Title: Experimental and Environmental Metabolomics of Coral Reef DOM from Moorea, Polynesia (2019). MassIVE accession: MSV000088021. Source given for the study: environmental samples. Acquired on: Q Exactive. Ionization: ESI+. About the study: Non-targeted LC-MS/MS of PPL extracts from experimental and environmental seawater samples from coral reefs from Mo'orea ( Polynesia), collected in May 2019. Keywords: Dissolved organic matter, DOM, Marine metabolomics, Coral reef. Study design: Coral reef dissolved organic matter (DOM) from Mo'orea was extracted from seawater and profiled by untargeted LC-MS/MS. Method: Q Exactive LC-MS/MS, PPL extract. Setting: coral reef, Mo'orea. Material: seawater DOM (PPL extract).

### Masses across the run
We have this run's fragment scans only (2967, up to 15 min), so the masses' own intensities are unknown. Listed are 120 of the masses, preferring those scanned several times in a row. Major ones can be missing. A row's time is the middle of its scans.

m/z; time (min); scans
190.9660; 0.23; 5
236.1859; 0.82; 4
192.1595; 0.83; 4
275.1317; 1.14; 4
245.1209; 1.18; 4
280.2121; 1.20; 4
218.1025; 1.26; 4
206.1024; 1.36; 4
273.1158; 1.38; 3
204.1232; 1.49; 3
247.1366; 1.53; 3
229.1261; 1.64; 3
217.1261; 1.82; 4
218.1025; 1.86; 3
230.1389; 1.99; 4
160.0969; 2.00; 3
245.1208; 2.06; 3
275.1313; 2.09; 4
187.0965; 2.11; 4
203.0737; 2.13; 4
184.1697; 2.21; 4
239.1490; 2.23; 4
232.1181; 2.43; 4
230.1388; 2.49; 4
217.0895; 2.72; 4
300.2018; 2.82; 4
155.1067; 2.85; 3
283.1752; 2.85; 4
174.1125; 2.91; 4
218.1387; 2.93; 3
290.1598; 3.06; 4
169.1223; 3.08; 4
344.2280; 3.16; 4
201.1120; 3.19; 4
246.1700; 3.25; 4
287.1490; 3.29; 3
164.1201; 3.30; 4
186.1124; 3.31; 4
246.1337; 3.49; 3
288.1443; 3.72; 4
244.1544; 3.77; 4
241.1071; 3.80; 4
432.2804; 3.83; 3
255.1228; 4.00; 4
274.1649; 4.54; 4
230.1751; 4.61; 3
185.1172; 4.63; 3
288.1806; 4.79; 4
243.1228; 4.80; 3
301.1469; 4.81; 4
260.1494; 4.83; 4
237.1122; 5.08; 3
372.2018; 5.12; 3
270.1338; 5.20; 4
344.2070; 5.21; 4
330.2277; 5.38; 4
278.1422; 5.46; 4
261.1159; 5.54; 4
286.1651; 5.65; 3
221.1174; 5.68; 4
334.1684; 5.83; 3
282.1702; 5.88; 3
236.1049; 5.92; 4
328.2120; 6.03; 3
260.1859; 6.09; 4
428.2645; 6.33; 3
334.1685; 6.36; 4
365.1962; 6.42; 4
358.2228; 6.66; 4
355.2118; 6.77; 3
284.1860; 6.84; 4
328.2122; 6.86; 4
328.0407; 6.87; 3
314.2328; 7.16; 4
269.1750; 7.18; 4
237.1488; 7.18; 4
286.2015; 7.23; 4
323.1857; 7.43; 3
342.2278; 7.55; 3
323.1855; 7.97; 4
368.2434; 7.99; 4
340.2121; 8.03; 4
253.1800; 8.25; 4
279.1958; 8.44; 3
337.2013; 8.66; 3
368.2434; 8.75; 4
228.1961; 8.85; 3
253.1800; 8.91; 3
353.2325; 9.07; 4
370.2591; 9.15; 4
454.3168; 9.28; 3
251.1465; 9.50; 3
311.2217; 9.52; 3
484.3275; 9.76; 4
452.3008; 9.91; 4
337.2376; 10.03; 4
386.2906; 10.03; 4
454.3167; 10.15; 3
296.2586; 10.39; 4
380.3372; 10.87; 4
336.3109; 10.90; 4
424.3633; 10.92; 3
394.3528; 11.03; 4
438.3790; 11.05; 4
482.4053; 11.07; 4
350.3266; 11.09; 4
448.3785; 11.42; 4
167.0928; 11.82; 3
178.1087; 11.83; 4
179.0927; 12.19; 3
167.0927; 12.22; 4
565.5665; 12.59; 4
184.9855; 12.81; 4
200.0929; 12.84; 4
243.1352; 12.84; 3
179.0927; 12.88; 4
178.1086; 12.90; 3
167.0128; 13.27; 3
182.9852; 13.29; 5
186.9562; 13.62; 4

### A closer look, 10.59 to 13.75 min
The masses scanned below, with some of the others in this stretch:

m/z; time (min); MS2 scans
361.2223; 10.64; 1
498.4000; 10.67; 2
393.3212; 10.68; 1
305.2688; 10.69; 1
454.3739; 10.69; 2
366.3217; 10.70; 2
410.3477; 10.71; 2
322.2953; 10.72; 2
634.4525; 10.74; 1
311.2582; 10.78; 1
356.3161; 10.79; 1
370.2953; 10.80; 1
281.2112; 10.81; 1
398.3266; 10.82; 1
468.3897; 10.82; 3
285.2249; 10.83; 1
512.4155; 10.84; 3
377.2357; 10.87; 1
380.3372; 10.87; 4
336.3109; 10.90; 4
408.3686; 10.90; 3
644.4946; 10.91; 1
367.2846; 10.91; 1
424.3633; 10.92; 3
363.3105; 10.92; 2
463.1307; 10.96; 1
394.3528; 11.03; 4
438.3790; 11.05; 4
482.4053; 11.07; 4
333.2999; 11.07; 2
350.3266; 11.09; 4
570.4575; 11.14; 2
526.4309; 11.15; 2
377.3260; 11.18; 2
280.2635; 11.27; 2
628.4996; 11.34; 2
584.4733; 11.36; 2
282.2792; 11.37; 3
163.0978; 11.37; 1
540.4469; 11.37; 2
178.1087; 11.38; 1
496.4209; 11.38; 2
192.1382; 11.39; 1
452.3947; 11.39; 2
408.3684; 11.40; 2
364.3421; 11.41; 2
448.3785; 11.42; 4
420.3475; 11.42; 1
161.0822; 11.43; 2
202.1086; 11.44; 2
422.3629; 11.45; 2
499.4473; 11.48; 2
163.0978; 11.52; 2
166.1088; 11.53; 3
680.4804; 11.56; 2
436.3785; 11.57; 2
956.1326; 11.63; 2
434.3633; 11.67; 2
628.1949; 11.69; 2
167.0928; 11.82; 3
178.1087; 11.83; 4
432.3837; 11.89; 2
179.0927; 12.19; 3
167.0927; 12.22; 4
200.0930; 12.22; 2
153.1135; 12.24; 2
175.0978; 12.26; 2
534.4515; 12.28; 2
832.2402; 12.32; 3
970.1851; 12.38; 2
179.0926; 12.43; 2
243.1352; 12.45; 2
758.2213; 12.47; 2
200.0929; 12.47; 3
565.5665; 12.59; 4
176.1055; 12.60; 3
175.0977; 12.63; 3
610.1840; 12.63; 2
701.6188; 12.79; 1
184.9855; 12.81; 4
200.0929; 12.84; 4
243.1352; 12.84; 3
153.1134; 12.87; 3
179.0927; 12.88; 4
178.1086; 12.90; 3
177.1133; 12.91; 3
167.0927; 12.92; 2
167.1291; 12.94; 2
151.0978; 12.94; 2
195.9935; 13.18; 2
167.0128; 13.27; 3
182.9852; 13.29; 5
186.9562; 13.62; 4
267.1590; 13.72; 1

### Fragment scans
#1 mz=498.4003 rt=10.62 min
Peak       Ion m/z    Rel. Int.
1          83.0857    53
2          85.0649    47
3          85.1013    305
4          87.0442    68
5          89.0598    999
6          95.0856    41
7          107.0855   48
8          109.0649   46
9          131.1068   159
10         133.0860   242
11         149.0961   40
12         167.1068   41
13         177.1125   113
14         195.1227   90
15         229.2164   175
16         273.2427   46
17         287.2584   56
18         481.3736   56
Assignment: Ion C25H56NO8+, likely [M+NH4]+ of C25H52O8; structure open. Class: Organooxygen compounds.
Peak assignments:
- 83.0857: C6H11+
- 85.0649: C5H9O+
- 85.1013: C6H13+
- 87.0442: C4H7O2+
- 89.0598: C4H9O2+
- 95.0856: C7H11+
- 107.0855: C8H11+
- 109.0649: C7H9O+
- 131.1068: C7H15O2+
- 167.1068: C10H15O2+
- 177.1125: C8H17O4+
- 195.1227: C8H19O5+
- 229.2164: C14H29O2+
- 273.2427: C16H33O3+
- 481.3736: C25H53O8+ loss of NH3

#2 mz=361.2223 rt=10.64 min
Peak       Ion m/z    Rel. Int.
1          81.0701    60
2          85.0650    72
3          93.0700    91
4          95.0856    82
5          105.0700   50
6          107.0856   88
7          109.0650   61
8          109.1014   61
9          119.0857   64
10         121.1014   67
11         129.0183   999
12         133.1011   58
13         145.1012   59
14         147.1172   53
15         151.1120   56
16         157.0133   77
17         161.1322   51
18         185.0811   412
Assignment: [M+H]+ of C18H32O7: Tributyl citrate, CCCCOC(=O)CC(O)(CC(=O)OCCCC)C(=O)OCCCC, or an isomer much like it.
Peak assignments:
- 81.0701: C6H9+
- 85.0650: C5H9O+
- 93.0700: C7H9+
- 95.0856: C7H11+
- 105.0700: C8H9+
- 107.0856: C8H11+
- 109.0650: C7H9O+
- 109.1014: C8H13+
- 119.0857: C9H11+
- 129.0183: C5H5O4+
- 147.1172: C11H15+
- 151.1120: C10H15O+
- 157.0133: C6H5O5+
- 161.1322: C12H17+
- 185.0811: C9H13O4+
Candidates for C18H32O7 [M+H]+, with the chance of each:
- Tributyl citrate, CCCCOC(=O)CC(O)(CC(=O)OCCCC)C(=O)OCCCC, p=0.45
- tris(2-methylpropyl) 2-hydroxypropane-1,2,3-tricarboxylate, CC(C)COC(=O)CC(O)(CC(=O)OCC(C)C)C(=O)OCC(C)C, p=0.16
- CCCCOC(=O)CC(O)(CC(=O)OCC(CC)CCCC)C(=O)O, p=0.03
- CCCCOC(=O)CC(O)(CC(=O)OCC(C)C)C(=O)OCC(C)C, p=0.03
- not listed, p=0.33

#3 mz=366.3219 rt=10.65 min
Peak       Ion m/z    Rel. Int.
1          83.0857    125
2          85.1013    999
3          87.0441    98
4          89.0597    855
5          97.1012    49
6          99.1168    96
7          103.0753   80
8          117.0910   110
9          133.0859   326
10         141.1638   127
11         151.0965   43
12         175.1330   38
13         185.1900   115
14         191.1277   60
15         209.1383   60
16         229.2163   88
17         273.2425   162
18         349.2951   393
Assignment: Ion C19H44NO5+, likely [M+NH4]+ of C19H40O5; structure open. Class: Organooxygen compounds.
Peak assignments:
- 83.0857: C6H11+
- 85.1013: C6H13+
- 87.0441: C4H7O2+
- 97.1012: C7H13+
- 99.1168: C7H15+
- 103.0753: C5H11O2+
- 117.0910: C6H13O2+
- 141.1638: C10H21+
- 151.0965: C6H15O4+
- 185.1900: C12H25O+
- 191.1277: C9H19O4+
- 209.1383: C9H21O5+
- 273.2425: C16H33O3+
- 349.2951: C19H41O5+ loss of NH3

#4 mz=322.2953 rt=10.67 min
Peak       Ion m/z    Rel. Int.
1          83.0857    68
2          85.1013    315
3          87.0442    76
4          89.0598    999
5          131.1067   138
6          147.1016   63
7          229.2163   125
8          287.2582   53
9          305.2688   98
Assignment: Ion C17H40NO4+, likely [M+NH4]+ of C17H36O4; structure open. Class: Organooxygen compounds.
Peak assignments:
- 83.0857: C6H11+
- 85.1013: C6H13+
- 87.0442: C4H7O2+
- 131.1067: C7H15O2+
- 147.1016: C7H15O3+
- 229.2163: C14H29O2+
- 287.2582: C17H35O3+ loss of H2O + NH3
- 305.2688: C17H37O4+ loss of NH3
Candidates for C17H36O4 [M+NH4]+, with the chance of each:
- CCCCCCCCCCOCCOCCOCC(C)O (in silico), p=0.16
- not listed, p=0.84

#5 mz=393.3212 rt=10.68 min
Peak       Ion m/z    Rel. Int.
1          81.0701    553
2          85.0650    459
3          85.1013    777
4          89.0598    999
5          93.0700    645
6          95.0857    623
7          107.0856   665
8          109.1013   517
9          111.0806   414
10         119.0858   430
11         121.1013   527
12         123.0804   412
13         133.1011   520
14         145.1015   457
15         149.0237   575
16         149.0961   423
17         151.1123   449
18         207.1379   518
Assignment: Ion C21H45O6+, likely [M+H]+ of C21H44O6; structure open.
Peak assignments:
- 81.0701: C6H9+
- 85.0650: C5H9O+
- 85.1013: C6H13+
- 93.0700: C7H9+
- 95.0857: C7H11+
- 107.0856: C8H11+
- 109.1013: C8H13+
- 111.0806: C7H11O+
- 119.0858: C9H11+
- 151.1123: C10H15O+
- 207.1379: C13H19O2+
Candidates for C21H44O6 [M+H]+, with the chance of each:
- 2-[2-[2-[2-(2-undecoxyethoxy)ethoxy]ethoxy]ethoxy]ethanol, CCCCCCCCCCCOCCOCCOCCOCCOCCO, p=0.37
- not listed, p=0.63

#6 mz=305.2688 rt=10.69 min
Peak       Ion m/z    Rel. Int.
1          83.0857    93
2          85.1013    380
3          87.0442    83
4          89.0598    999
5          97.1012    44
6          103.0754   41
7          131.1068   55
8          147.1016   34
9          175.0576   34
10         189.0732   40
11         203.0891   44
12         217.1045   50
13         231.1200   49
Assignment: Elutes with scan 4, and together they fit one molecule, C17H36O4, as [M+NH4]+ there and [M+H]+ here. So this ion is probably C17H37O4+.
Peak assignments:
- 83.0857: C6H11+
- 85.1013: C6H13+
- 87.0442: C4H7O2+
- 97.1012: C7H13+
- 103.0754: C5H11O2+
- 131.1068: C7H15O2+
Candidates for C17H36O4 [M+H]+, with the chance of each:
- CCCCCCCCCCOCCOCCOCC(C)O (in silico), p=0.17
- CCCCCCCCCCOCCOCCOCCCO (in silico), p=0.03
- not listed, p=0.80

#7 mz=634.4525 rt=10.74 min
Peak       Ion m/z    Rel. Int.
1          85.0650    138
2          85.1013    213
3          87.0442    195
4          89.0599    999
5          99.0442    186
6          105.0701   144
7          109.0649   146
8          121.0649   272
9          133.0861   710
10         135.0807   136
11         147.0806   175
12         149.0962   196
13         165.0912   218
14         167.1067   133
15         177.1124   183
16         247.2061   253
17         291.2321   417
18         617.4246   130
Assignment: Tentative: Nonoxynol-9 (C33H60O10, [M+NH4]+), CCCCCCCCCc1ccc(OCCOCCOCCOCCOCCOCCOCCOCCOCCO)cc1, or a close isomer.
Peak assignments:
- 85.1013: C6H13+
- 87.0442: C4H7O2+
- 89.0599: C4H9O2+
- 121.0649: C8H9O+
- 147.0806: C10H11O+
- 165.0912: C10H13O2+
- 177.1124: C8H17O4+
- 247.2061: C17H27O+
- 291.2321: C19H31O2+
- 617.4246: C33H61O10+ loss of NH3

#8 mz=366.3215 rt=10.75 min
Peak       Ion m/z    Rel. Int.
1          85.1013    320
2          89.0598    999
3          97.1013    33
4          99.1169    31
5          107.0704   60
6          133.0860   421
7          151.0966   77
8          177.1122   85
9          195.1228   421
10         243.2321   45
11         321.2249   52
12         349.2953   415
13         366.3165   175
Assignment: Ion C19H44NO5+, likely [M+NH4]+ of C19H40O5; structure open. Class: Organooxygen compounds.
Peak assignments:
- 85.1013: C6H13+
- 107.0704: C4H11O3+
- 151.0966: C6H15O4+
- 195.1228: C8H19O5+
- 349.2953: C19H41O5+ loss of NH3
Candidates for C19H40O5 [M+NH4]+, with the chance of each:
- 2-[2-[2-(2-undecoxyethoxy)ethoxy]ethoxy]ethanol, CCCCCCCCCCCOCCOCCOCCOCCO, p=0.49
- not listed, p=0.51

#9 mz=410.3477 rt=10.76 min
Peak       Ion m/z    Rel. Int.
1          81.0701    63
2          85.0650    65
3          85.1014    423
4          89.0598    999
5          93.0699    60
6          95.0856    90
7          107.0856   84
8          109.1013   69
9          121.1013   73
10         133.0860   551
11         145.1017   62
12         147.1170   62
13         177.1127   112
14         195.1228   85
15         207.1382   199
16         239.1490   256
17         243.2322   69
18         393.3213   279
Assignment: Appears at about the same time as scan 5, and together they fit one molecule, C21H44O6, as [M+H]+ there and [M+NH4]+ here. [M+NH4]+ of C21H44O6; a weak lead is 2-[2-[2-[2-(2-undecoxyethoxy)ethoxy]ethoxy]ethoxy]ethanol, CCCCCCCCCCCOCCOCCOCCOCCOCCO or something close to it. Class: Organooxygen compounds. A better scan would help confirm this.
Peak assignments:
- 81.0701: C6H9+
- 85.0650: C5H9O+
- 85.1014: C6H13+
- 93.0699: C7H9+
- 95.0856: C7H11+
- 107.0856: C8H11+
- 109.1013: C8H13+
- 147.1170: C11H15+
- 195.1228: C8H19O5+
- 207.1382: C13H19O2+
- 239.1490: C10H23O6+
- 393.3213: C21H45O6+ loss of NH3

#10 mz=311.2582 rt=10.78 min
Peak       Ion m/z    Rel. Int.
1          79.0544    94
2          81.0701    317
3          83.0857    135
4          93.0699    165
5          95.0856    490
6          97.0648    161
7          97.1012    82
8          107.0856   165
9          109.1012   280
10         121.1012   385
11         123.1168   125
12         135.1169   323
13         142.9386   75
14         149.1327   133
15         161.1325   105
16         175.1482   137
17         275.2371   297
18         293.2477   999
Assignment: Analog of FA 20:2; mass difference +1.9793, +O -CH2. Formula C19H34O3, [M+H]+. The scaffold is a hypothesis.
Peak assignments:
- 79.0544: C6H7+
- 81.0701: C6H9+
- 83.0857: C6H11+
- 93.0699: C7H9+
- 95.0856: C7H11+
- 97.0648: C6H9O+
- 97.1012: C7H13+
- 107.0856: C8H11+
- 109.1012: C8H13+
- 123.1168: C9H15+
- 135.1169: C10H15+
- 149.1327: C11H17+
- 161.1325: C12H17+
- 275.2371: C19H31O+ loss of 2 H2O
- 293.2477: C19H33O2+ loss of H2O

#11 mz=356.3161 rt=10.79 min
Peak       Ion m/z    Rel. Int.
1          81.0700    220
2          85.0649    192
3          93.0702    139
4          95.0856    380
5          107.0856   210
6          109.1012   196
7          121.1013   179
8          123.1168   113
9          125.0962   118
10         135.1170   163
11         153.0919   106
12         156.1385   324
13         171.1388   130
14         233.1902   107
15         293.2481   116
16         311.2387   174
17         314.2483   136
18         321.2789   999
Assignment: Composition C21H42NO3+; not identified further.
Peak assignments:
- 81.0700: C6H9+
- 85.0649: C5H9O+
- 93.0702: C7H9+
- 95.0856: C7H11+
- 107.0856: C8H11+
- 109.1012: C8H13+
- 123.1168: C9H15+
- 125.0962: C8H13O+
- 135.1170: C10H15+
- 153.0919: C9H13O2+
- 156.1385: C9H18NO+
- 171.1388: C10H19O2+
- 293.2481: C19H33O2+
- 321.2789: C21H37O2+ loss of H2O + NH3

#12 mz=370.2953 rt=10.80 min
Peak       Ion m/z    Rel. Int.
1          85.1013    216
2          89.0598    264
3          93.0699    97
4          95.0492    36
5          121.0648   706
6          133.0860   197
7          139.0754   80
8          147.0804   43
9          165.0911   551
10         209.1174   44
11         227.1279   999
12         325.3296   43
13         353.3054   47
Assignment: Ion C21H40NO4+, likely [M+NH4]+ of C21H36O4; structure open. Class: Phenol ethers.
Peak assignments:
- 85.1013: C6H13+
- 93.0699: C7H9+
- 121.0648: C8H9O+
- 139.0754: C8H11O2+
- 147.0804: C10H11O+
- 165.0911: C10H13O2+
- 227.1279: C12H19O4+
Candidates for C21H36O4 [M+NH4]+, with the chance of each:
- CCCCCCC(C)(C)c1ccc(OCCOCCOCCO)cc1, p=0.29
- not listed, p=0.71

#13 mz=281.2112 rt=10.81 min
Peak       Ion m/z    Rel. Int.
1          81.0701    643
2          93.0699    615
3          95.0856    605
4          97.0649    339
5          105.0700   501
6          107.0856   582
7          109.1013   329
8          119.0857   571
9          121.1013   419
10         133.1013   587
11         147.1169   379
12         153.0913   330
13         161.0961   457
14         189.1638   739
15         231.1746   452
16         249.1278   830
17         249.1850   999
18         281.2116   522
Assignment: Composition C17H29O3+; not identified further.
Peak assignments:
- 81.0701: C6H9+
- 93.0699: C7H9+
- 95.0856: C7H11+
- 97.0649: C6H9O+
- 105.0700: C8H9+
- 107.0856: C8H11+
- 109.1013: C8H13+
- 119.0857: C9H11+
- 147.1169: C11H15+
- 153.0913: C9H13O2+
- 189.1638: C14H21+ loss of C3H8O3
- 231.1746: C16H23O+
- 249.1850: C16H25O2+ loss of CH4O
- 281.2116: C17H29O3+ precursor

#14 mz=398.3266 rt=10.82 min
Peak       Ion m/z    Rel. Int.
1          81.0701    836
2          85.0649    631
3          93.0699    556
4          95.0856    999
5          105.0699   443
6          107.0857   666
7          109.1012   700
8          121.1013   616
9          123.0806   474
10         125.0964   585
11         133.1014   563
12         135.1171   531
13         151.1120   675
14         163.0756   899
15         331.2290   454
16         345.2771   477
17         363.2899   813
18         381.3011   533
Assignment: Tentative composition C23H44NO4+.
Peak assignments:
- 81.0701: C6H9+
- 85.0649: C5H9O+
- 93.0699: C7H9+
- 95.0856: C7H11+
- 105.0699: C8H9+
- 107.0857: C8H11+
- 109.1012: C8H13+
- 125.0964: C8H13O+
- 135.1171: C10H15+
- 151.1120: C10H15O+
- 163.0756: C10H11O2+
- 363.2899: C23H39O3+ loss of H2O + NH3
- 381.3011: C23H41O4+ loss of NH3

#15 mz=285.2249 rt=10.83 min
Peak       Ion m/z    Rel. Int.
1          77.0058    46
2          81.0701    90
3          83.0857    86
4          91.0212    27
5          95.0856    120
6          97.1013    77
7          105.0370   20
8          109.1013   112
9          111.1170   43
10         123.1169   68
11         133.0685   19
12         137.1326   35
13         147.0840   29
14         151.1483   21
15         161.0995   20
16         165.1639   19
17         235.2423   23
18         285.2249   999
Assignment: Ion C17H33OS+, likely [M+H]+ of C17H32OS; structure open.
Peak assignments:
- 77.0058: C2H5OS+
- 81.0701: C6H9+
- 83.0857: C6H11+
- 91.0212: C3H7OS+
- 95.0856: C7H11+
- 97.1013: C7H13+
- 105.0370: C4H9OS+
- 109.1013: C8H13+
- 111.1170: C8H15+
- 123.1169: C9H15+
- 133.0685: C6H13OS+
- 137.1326: C10H17+
- 147.0840: C7H15OS+
- 151.1483: C11H19+
- 161.0995: C8H17OS+
- 165.1639: C12H21+
- 235.2423: C17H31+ loss of H2OS
- 285.2249: C17H33OS+ precursor

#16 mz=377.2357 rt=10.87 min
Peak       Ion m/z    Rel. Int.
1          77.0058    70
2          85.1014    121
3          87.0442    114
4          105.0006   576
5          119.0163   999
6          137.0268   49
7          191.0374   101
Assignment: Ion C19H37O5S+, likely [M+H]+ of C19H36O5S; structure open. Class: Carboxylic acids and derivatives.
Peak assignments:
- 77.0058: C2H5OS+
- 85.1014: C6H13+
- 87.0442: C4H7O2+
- 105.0006: C3H5O2S+
- 119.0163: C4H7O2S+
- 137.0268: C4H9O3S+
- 191.0374: C7H11O4S+

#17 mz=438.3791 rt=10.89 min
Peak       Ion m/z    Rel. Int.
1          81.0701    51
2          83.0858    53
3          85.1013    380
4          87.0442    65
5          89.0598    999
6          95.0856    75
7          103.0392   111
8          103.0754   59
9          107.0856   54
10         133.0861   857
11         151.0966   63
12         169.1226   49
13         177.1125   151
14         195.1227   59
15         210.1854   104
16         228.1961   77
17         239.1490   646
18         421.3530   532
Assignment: Ion C23H52NO6+, likely [M+NH4]+ of C23H48O6; structure open. Class: Organooxygen compounds.
Peak assignments:
- 81.0701: C6H9+
- 83.0858: C6H11+
- 85.1013: C6H13+
- 87.0442: C4H7O2+
- 95.0856: C7H11+
- 103.0392: C4H7O3+
- 103.0754: C5H11O2+
- 107.0856: C8H11+
- 151.0966: C6H15O4+
- 169.1226: C10H17O2+
- 195.1227: C8H19O5+
- 210.1854: C13H24NO+
- 228.1961: C13H26NO2+
- 239.1490: C10H23O6+
- 421.3530: C23H49O6+ loss of NH3

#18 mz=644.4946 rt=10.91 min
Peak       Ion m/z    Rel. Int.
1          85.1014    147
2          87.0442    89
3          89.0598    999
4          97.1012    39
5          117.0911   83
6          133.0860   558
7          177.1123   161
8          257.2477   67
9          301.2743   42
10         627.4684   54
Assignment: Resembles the [M+NH4]+ spectrum of Polidocanol (CCCCCCCCCCCCOCCOCCOCCOCCOCCOCCOCCOCCOCCO, m/z 600.4681); the precursor differs by +C2H4O. So [M+NH4]+ of C32H66O11. The formula is firmer than the structure.
Peak assignments:
- 85.1014: C6H13+
- 87.0442: C4H7O2+
- 89.0598: C4H9O2+
- 97.1012: C7H13+
- 117.0911: C6H13O2+
- 177.1123: C8H17O4+
- 257.2477: C16H33O2+
- 301.2743: C18H37O3+
- 627.4684: C32H67O11+ loss of NH3

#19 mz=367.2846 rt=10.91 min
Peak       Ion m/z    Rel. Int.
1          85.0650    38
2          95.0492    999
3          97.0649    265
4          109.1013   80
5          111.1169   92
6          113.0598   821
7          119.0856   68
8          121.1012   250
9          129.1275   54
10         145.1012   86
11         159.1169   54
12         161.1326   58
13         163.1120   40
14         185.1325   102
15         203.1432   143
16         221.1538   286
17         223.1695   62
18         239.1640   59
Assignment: Composition C22H39O4+; not identified further.
Peak assignments:
- 95.0492: C6H7O+
- 97.0649: C6H9O+
- 109.1013: C8H13+
- 111.1169: C8H15+
- 113.0598: C6H9O2+
- 119.0856: C9H11+
- 129.1275: C8H17O+
- 159.1169: C12H15+
- 161.1326: C12H17+
- 185.1325: C14H17+
- 221.1538: C14H21O2+
- 223.1695: C14H23O2+
- 239.1640: C14H23O3+

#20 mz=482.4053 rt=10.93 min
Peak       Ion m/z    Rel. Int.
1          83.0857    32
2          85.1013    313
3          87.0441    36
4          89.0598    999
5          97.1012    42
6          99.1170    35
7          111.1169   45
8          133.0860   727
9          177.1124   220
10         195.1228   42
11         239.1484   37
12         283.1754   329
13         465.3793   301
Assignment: Ion C25H56NO7+, likely [M+NH4]+ of C25H52O7; structure open.
Peak assignments:
- 85.1013: C6H13+
- 97.1012: C7H13+
- 111.1169: C8H15+
- 195.1228: C8H19O5+
- 283.1754: C12H27O7+
- 465.3793: C25H53O7+ loss of NH3

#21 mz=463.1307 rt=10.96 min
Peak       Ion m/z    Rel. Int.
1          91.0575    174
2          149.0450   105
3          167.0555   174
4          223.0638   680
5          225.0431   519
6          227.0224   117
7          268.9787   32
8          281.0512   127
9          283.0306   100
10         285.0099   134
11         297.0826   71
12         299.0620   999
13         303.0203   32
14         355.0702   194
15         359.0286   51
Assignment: [M+H-2H2O]+ of C23H25F3N2O5S; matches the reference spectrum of c1ccc2c(c1S(=O)(=O)N1C(C)CN(c3ccc(OC(F)(F)F)cc3)CC1C)CC(C(=O)O)C2.
Peak assignments:
- 91.0575: C4H11S+
- 297.0826: C20H10FN2+
- 299.0620: C16H9F2N2O2+
- 303.0203: C15H6F3N2S+
- 355.0702: C19H10F3N2O2+

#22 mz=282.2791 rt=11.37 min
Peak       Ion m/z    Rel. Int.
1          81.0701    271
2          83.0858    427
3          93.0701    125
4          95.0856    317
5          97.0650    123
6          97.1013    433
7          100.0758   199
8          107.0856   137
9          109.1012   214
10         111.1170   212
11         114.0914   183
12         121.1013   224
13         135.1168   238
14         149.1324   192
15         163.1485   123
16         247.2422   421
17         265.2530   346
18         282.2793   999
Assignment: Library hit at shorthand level: FA 18:1 amide | C18H35NO | [M+H]+.
Peak assignments:
- 81.0701: C6H9+
- 83.0858: C6H11+
- 93.0701: C7H9+
- 95.0856: C7H11+
- 97.0650: C6H9O+
- 97.1013: C7H13+
- 100.0758: C5H10NO+
- 107.0856: C8H11+
- 109.1012: C8H13+
- 111.1170: C8H15+
- 114.0914: C6H12NO+
- 135.1168: C10H15+
- 149.1324: C11H17+
- 247.2422: C18H31+ loss of H2O + NH3
- 265.2530: C18H33O+ loss of NH3
- 282.2793: C18H36NO+ precursor

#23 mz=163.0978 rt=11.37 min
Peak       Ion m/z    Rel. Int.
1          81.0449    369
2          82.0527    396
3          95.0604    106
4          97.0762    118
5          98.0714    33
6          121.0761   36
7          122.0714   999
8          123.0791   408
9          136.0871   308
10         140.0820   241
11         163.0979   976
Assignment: Composition C8H11N4+; not identified further.
Peak assignments:
- 81.0449: C4H5N2+ loss of C4H6N2
- 95.0604: C5H7N2+ loss of C3H4N2
- 97.0762: C5H9N2+ loss of C3H2N2
- 122.0714: C6H8N3+ loss of C2H3N
- 136.0871: C7H10N3+ loss of HCN
- 163.0979: C8H11N4+ precursor

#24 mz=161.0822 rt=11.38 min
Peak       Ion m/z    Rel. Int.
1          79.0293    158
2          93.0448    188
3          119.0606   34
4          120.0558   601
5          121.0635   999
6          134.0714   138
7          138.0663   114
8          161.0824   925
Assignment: Composition C8H9N4+; not identified further.
Peak assignments:
- 79.0293: C4H3N2+ loss of C4H6N2
- 93.0448: C5H5N2+ loss of C3H4N2
- 120.0558: C6H6N3+ loss of C2H3N
- 121.0635: C6H7N3+•
- 134.0714: C7H8N3+ loss of HCN
- 161.0824: C8H9N4+ precursor

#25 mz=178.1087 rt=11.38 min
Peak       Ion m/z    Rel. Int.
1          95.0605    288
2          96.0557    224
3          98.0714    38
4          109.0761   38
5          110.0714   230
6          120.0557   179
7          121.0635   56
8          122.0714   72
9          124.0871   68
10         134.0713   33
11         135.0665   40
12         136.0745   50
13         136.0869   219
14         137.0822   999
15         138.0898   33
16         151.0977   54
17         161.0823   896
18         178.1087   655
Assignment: Composition C8H12N5+; not identified further.
Peak assignments:
- 95.0605: C5H7N2+ loss of C3H5N3
- 96.0557: C4H6N3+ loss of C4H6N2
- 110.0714: C5H8N3+ loss of C3H4N2
- 120.0557: C6H6N3+ loss of C2H6N2
- 122.0714: C6H8N3+ loss of C2H4N2
- 124.0871: C6H10N3+ loss of C2H2N2
- 136.0869: C7H10N3+ loss of CH2N2
- 137.0822: C6H9N4+ loss of C2H3N
- 151.0977: C7H11N4+ loss of HCN
- 161.0823: C8H9N4+ loss of NH3
- 178.1087: C8H12N5+ precursor

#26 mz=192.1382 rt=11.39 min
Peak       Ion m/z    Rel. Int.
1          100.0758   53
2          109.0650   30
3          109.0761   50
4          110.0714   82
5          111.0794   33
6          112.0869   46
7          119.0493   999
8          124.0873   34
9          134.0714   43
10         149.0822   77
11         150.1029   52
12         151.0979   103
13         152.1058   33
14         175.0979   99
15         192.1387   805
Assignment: Composition C12H18NO+; not identified further. Class: Benzene and substituted derivatives.
Peak assignments:
- 100.0758: C5H10NO+ loss of C7H8
- 119.0493: C8H7O+ loss of C4H11N
- 192.1387: C12H18NO+ precursor

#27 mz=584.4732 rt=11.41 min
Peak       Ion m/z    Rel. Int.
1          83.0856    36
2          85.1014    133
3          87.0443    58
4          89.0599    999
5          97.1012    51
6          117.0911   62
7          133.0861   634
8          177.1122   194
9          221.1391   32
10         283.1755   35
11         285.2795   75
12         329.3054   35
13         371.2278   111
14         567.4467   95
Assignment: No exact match. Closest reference: Polidocanol, CCCCCCCCCCCCOCCOCCOCCOCCOCCOCCOCCOCCOCCO ([M+NH4]+ 600.4681), shifted by -15.9949 (-O). Likely C30H62O9, observed as [M+NH4]+. Suggests one oxygen fewer (a deoxy form). The link is tentative.
Peak assignments:
- 83.0856: C6H11+
- 85.1014: C6H13+
- 87.0443: C4H7O2+
- 89.0599: C4H9O2+
- 97.1012: C7H13+
- 117.0911: C6H13O2+
- 177.1122: C8H17O4+
- 221.1391: C10H21O5+
- 283.1755: C12H27O7+
- 285.2795: C18H37O2+
- 371.2278: C16H35O9+
- 567.4467: C30H63O9+ loss of NH3

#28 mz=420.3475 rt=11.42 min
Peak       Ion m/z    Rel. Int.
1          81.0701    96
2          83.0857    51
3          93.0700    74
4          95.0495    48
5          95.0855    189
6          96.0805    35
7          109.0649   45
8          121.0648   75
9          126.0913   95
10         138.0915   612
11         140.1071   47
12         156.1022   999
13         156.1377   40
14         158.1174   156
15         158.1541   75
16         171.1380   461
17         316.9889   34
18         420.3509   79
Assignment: Composition C26H46NO3+; not identified further.
Peak assignments:
- 81.0701: C6H9+
- 83.0857: C6H11+
- 93.0700: C7H9+
- 95.0495: C6H7O+
- 95.0855: C7H11+
- 109.0649: C7H9O+
- 121.0648: C8H9O+
- 126.0913: C7H12NO+
- 138.0915: C8H12NO+
- 140.1071: C8H14NO+
- 156.1022: C8H14NO2+
- 158.1174: C8H16NO2+
- 158.1541: C9H20NO+
- 171.1380: C10H19O2+
- 420.3509: C26H46NO3+ precursor

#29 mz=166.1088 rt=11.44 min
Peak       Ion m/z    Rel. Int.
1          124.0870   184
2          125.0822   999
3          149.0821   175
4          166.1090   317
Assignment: Composition C7H12N5+; not identified further.
Peak assignments:
- 124.0870: C6H10N3+ loss of CH2N2
- 125.0822: C5H9N4+ loss of C2H3N
- 149.0821: C7H9N4+ loss of NH3
- 166.1090: C7H12N5+ precursor

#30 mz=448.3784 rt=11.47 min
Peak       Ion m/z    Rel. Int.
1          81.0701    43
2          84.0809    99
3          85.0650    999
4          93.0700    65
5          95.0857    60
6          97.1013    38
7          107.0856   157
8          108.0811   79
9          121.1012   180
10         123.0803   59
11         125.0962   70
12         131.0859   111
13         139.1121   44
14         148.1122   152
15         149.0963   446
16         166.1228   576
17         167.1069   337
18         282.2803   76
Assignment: Composition C28H50NO3+; not identified further.
Peak assignments:
- 81.0701: C6H9+
- 84.0809: C5H10N+
- 85.0650: C5H9O+
- 93.0700: C7H9+
- 95.0857: C7H11+
- 107.0856: C8H11+
- 108.0811: C7H10N+
- 125.0962: C8H13O+
- 131.0859: C10H11+
- 139.1121: C9H15O+
- 148.1122: C10H14N+
- 166.1228: C10H16NO+
- 167.1069: C10H15O2+
- 282.2803: C18H36NO+

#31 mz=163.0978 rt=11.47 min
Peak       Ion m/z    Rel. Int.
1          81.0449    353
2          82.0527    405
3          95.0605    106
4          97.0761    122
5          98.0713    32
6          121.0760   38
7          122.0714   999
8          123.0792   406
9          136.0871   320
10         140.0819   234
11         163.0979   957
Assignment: Composition C8H11N4+; not identified further.
Peak assignments:
- 81.0449: C4H5N2+ loss of C4H6N2
- 95.0605: C5H7N2+ loss of C3H4N2
- 97.0761: C5H9N2+ loss of C3H2N2
- 122.0714: C6H8N3+ loss of C2H3N
- 136.0871: C7H10N3+ loss of HCN
- 163.0979: C8H11N4+ precursor

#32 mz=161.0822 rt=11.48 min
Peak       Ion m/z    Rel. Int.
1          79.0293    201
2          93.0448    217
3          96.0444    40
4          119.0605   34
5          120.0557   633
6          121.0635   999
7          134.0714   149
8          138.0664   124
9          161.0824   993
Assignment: Composition C8H9N4+; not identified further.
Peak assignments:
- 79.0293: C4H3N2+ loss of C4H6N2
- 93.0448: C5H5N2+ loss of C3H4N2
- 120.0557: C6H6N3+ loss of C2H3N
- 121.0635: C6H7N3+•
- 134.0714: C7H8N3+ loss of HCN
- 161.0824: C8H9N4+ precursor

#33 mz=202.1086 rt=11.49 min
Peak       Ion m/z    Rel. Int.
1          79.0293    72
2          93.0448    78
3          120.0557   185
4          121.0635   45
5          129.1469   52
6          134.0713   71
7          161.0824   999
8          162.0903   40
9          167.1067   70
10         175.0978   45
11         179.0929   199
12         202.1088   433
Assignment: Composition C10H12N5+; not identified further.
Peak assignments:
- 79.0293: C4H3N2+
- 93.0448: C5H5N2+
- 120.0557: C6H6N3+ loss of C4H6N2
- 134.0713: C7H8N3+ loss of C3H4N2
- 161.0824: C8H9N4+ loss of C2H3N
- 175.0978: C9H11N4+ loss of HCN
- 202.1088: C10H12N5+ precursor

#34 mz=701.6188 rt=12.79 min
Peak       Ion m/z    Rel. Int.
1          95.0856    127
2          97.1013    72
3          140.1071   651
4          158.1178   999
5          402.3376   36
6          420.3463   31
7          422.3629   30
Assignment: Tentative composition C44H81N2O4+. This spectrum alone may not be enough to confirm it.
Peak assignments:
- 95.0856: C7H11+
- 97.1013: C7H13+
- 140.1071: C8H14NO+
- 158.1178: C8H16NO2+

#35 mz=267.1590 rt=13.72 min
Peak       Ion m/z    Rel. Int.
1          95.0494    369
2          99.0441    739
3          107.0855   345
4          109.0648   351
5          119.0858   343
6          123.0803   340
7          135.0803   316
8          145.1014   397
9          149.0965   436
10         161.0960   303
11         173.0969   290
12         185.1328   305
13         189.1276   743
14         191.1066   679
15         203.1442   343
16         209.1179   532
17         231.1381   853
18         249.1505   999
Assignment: Composition C15H23O4+; not identified further.
Peak assignments:
- 95.0494: C6H7O+
- 99.0441: C5H7O2+
- 107.0855: C8H11+
- 109.0648: C7H9O+
- 119.0858: C9H11+
- 161.0960: C11H13O+
- 173.0969: C12H13O+
- 185.1328: C14H17+
- 189.1276: C13H17O+ loss of C2H6O3
- 191.1066: C12H15O2+ loss of C3H8O2
- 209.1179: C12H17O3+ loss of C3H6O
- 231.1381: C15H19O2+ loss of 2 H2O
Candidates, with the chance of each:
- Dihydroartemisinin, CC1CCC2C(C)C(O)OC3OC4(C)CCC1C32OO4 as [M+H-H2O]+, p=0.05
- CC1=COC2OC3(C)CCC4C(C)CCC1C24OO3 as [M+H]+, p=0.05
- not listed, p=0.90

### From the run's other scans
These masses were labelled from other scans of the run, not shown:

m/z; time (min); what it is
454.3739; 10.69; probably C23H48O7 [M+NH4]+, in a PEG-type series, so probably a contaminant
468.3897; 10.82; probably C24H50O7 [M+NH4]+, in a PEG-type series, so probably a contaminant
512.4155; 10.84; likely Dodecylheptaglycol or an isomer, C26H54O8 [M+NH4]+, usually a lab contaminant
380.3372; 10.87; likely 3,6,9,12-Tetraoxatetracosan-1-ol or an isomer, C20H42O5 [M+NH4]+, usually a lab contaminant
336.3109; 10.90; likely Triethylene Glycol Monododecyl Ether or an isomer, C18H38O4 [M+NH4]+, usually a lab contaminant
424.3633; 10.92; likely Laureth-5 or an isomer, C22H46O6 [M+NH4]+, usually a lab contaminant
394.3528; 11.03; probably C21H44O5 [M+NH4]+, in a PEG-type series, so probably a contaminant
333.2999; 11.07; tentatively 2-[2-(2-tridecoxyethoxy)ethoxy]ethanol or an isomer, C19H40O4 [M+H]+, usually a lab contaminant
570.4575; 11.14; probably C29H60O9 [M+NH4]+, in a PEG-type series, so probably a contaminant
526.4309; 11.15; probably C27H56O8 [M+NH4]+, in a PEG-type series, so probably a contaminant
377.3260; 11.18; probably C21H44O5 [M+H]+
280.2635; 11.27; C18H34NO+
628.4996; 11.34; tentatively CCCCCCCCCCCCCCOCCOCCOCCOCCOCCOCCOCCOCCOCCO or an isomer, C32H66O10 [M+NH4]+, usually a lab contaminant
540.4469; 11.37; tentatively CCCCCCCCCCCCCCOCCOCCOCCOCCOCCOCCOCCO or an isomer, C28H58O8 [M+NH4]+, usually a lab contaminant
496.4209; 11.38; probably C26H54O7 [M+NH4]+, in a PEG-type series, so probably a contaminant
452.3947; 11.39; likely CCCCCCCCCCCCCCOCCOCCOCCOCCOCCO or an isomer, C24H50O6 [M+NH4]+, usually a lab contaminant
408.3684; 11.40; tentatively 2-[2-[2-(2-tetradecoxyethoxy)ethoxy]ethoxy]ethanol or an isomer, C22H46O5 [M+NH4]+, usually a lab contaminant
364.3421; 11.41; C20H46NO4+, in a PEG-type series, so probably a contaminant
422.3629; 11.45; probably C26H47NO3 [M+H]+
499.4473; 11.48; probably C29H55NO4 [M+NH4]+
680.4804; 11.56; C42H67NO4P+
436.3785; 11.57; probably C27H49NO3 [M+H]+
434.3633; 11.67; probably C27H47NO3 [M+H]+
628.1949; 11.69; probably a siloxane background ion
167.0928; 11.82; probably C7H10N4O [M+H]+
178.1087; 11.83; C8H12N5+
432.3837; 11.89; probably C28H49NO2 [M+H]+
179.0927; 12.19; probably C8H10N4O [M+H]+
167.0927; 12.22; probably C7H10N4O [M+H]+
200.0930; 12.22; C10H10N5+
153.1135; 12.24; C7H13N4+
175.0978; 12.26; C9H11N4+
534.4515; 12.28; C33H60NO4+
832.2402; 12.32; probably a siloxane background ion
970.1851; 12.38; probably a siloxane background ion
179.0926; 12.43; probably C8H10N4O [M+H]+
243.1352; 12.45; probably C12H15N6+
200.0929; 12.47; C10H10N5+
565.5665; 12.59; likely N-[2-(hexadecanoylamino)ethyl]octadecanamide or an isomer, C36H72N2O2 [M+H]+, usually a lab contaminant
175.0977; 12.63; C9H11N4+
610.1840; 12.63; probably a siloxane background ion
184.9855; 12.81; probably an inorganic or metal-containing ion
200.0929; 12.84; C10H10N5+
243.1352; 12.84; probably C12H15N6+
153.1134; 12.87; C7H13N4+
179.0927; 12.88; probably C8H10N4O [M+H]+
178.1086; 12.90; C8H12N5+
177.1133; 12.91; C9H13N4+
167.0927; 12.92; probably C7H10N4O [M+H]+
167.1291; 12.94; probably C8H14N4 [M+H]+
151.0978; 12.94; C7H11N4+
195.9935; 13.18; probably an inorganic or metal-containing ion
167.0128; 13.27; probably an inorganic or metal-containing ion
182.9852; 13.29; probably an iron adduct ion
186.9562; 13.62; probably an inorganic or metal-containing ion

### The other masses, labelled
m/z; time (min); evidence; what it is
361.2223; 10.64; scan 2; Tributyl citrate or an isomer, C18H32O7 [M+H]+, usually a lab contaminant
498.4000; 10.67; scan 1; probably C25H52O8 [M+NH4]+, in a PEG-type series, so probably a contaminant
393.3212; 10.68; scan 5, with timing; probably [M+H]+ of the molecule that gives 410.3477 (C21H44O6), usually a lab contaminant
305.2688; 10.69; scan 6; probably C17H36O4 [M+H]+
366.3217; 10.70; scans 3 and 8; probably C19H40O5 [M+NH4]+, in a PEG-type series, so probably a contaminant
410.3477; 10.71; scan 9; tentatively 2-[2-[2-[2-(2-undecoxyethoxy)ethoxy]ethoxy]ethoxy]ethanol or an isomer, C21H44O6 [M+NH4]+, usually a lab contaminant
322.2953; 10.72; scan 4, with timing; probably [M+NH4]+ of the molecule that gives 305.2688 (C17H36O4)
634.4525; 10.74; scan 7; tentatively Nonoxynol-9 or an isomer, C33H60O10 [M+NH4]+, usually a lab contaminant
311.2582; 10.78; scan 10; probably C19H34O3 [M+H]+
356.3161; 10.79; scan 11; C21H42NO3+
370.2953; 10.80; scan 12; probably C21H36O4 [M+NH4]+, in a PEG-type series, so probably a contaminant
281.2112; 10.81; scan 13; C17H29O3+
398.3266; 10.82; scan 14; tentatively C23H44NO4+
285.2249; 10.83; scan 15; probably C17H32OS [M+H]+
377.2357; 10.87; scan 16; probably C19H36O5S [M+H]+
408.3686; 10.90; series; likely an ethoxylated polymer, in a series with steps of C2H4O
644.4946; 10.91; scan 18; probably C32H66O11 [M+NH4]+, in a PEG-type series, so probably a contaminant
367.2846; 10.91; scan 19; C22H39O4+
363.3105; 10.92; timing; probably [M+H]+ of the molecule that gives 380.3372 (likely 3,6,9,12-Tetraoxatetracosan-1-ol or an isomer), usually a lab contaminant
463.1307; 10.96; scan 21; putatively CC1CN(c2ccc(OC(F)(F)F)cc2)CC(C)N1S(=O)(=O)c1cccc2c1CC(C(=O)O)C2, C23H25F3N2O5S [M+H-2H2O]+
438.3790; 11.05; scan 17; probably C23H48O6 [M+NH4]+, in a PEG-type series, so probably a contaminant
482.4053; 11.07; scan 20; probably C25H52O7 [M+NH4]+, in a PEG-type series, so probably a contaminant
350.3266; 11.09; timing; probably [M+NH4]+ of the molecule that gives 333.2999 (tentatively 2-[2-(2-tridecoxyethoxy)ethoxy]ethanol or an isomer), usually a lab contaminant
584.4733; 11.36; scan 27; probably C30H62O9 [M+NH4]+, in a PEG-type series, so probably a contaminant
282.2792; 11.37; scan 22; putatively FA 18:1 amide, C18H35NO [M+H]+, usually a lab contaminant
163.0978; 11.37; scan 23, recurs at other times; C8H11N4+ (perhaps background, or a peak's tail)
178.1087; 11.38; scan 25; C8H12N5+
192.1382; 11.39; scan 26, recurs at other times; C12H18NO+ (perhaps background, or a peak's tail)
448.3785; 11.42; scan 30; C28H50NO3+
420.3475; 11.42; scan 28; C26H46NO3+
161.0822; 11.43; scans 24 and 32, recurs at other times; C8H9N4+ (perhaps background, or a peak's tail)
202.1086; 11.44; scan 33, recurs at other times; C10H12N5+ (perhaps background, or a peak's tail)
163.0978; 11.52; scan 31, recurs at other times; C8H11N4+ (perhaps background, or a peak's tail)
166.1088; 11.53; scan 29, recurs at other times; C7H12N5+ (perhaps background, or a peak's tail)
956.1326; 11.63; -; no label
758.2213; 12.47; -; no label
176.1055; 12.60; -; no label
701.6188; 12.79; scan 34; tentatively C44H81N2O4+
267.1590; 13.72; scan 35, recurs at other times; C15H23O4+ (perhaps background, or a peak's tail)

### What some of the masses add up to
- At 10.69 min, 2 masses probably come from one molecule, C17H36O4: 305.2688 [M+H]+ and 322.2953 [M+NH4]+.
- At 10.71 min, 2 masses probably come from one molecule, tentatively 2-[2-[2-[2-(2-undecoxyethoxy)ethoxy]ethoxy]ethoxy]ethanol or an isomer (C21H44O6), usually a lab contaminant: 410.3477 [M+NH4]+ and 393.3212 [M+H]+.
- At 10.87 min, 2 masses probably come from one molecule, likely 3,6,9,12-Tetraoxatetracosan-1-ol or an isomer (C20H42O5), usually a lab contaminant: 380.3372 [M+NH4]+ and 363.3105 [M+H]+.
- At 11.07 min, 2 masses probably come from one molecule, tentatively 2-[2-(2-tridecoxyethoxy)ethoxy]ethanol or an isomer (C19H40O4), usually a lab contaminant: 333.2999 [M+H]+ and 350.3266 [M+NH4]+.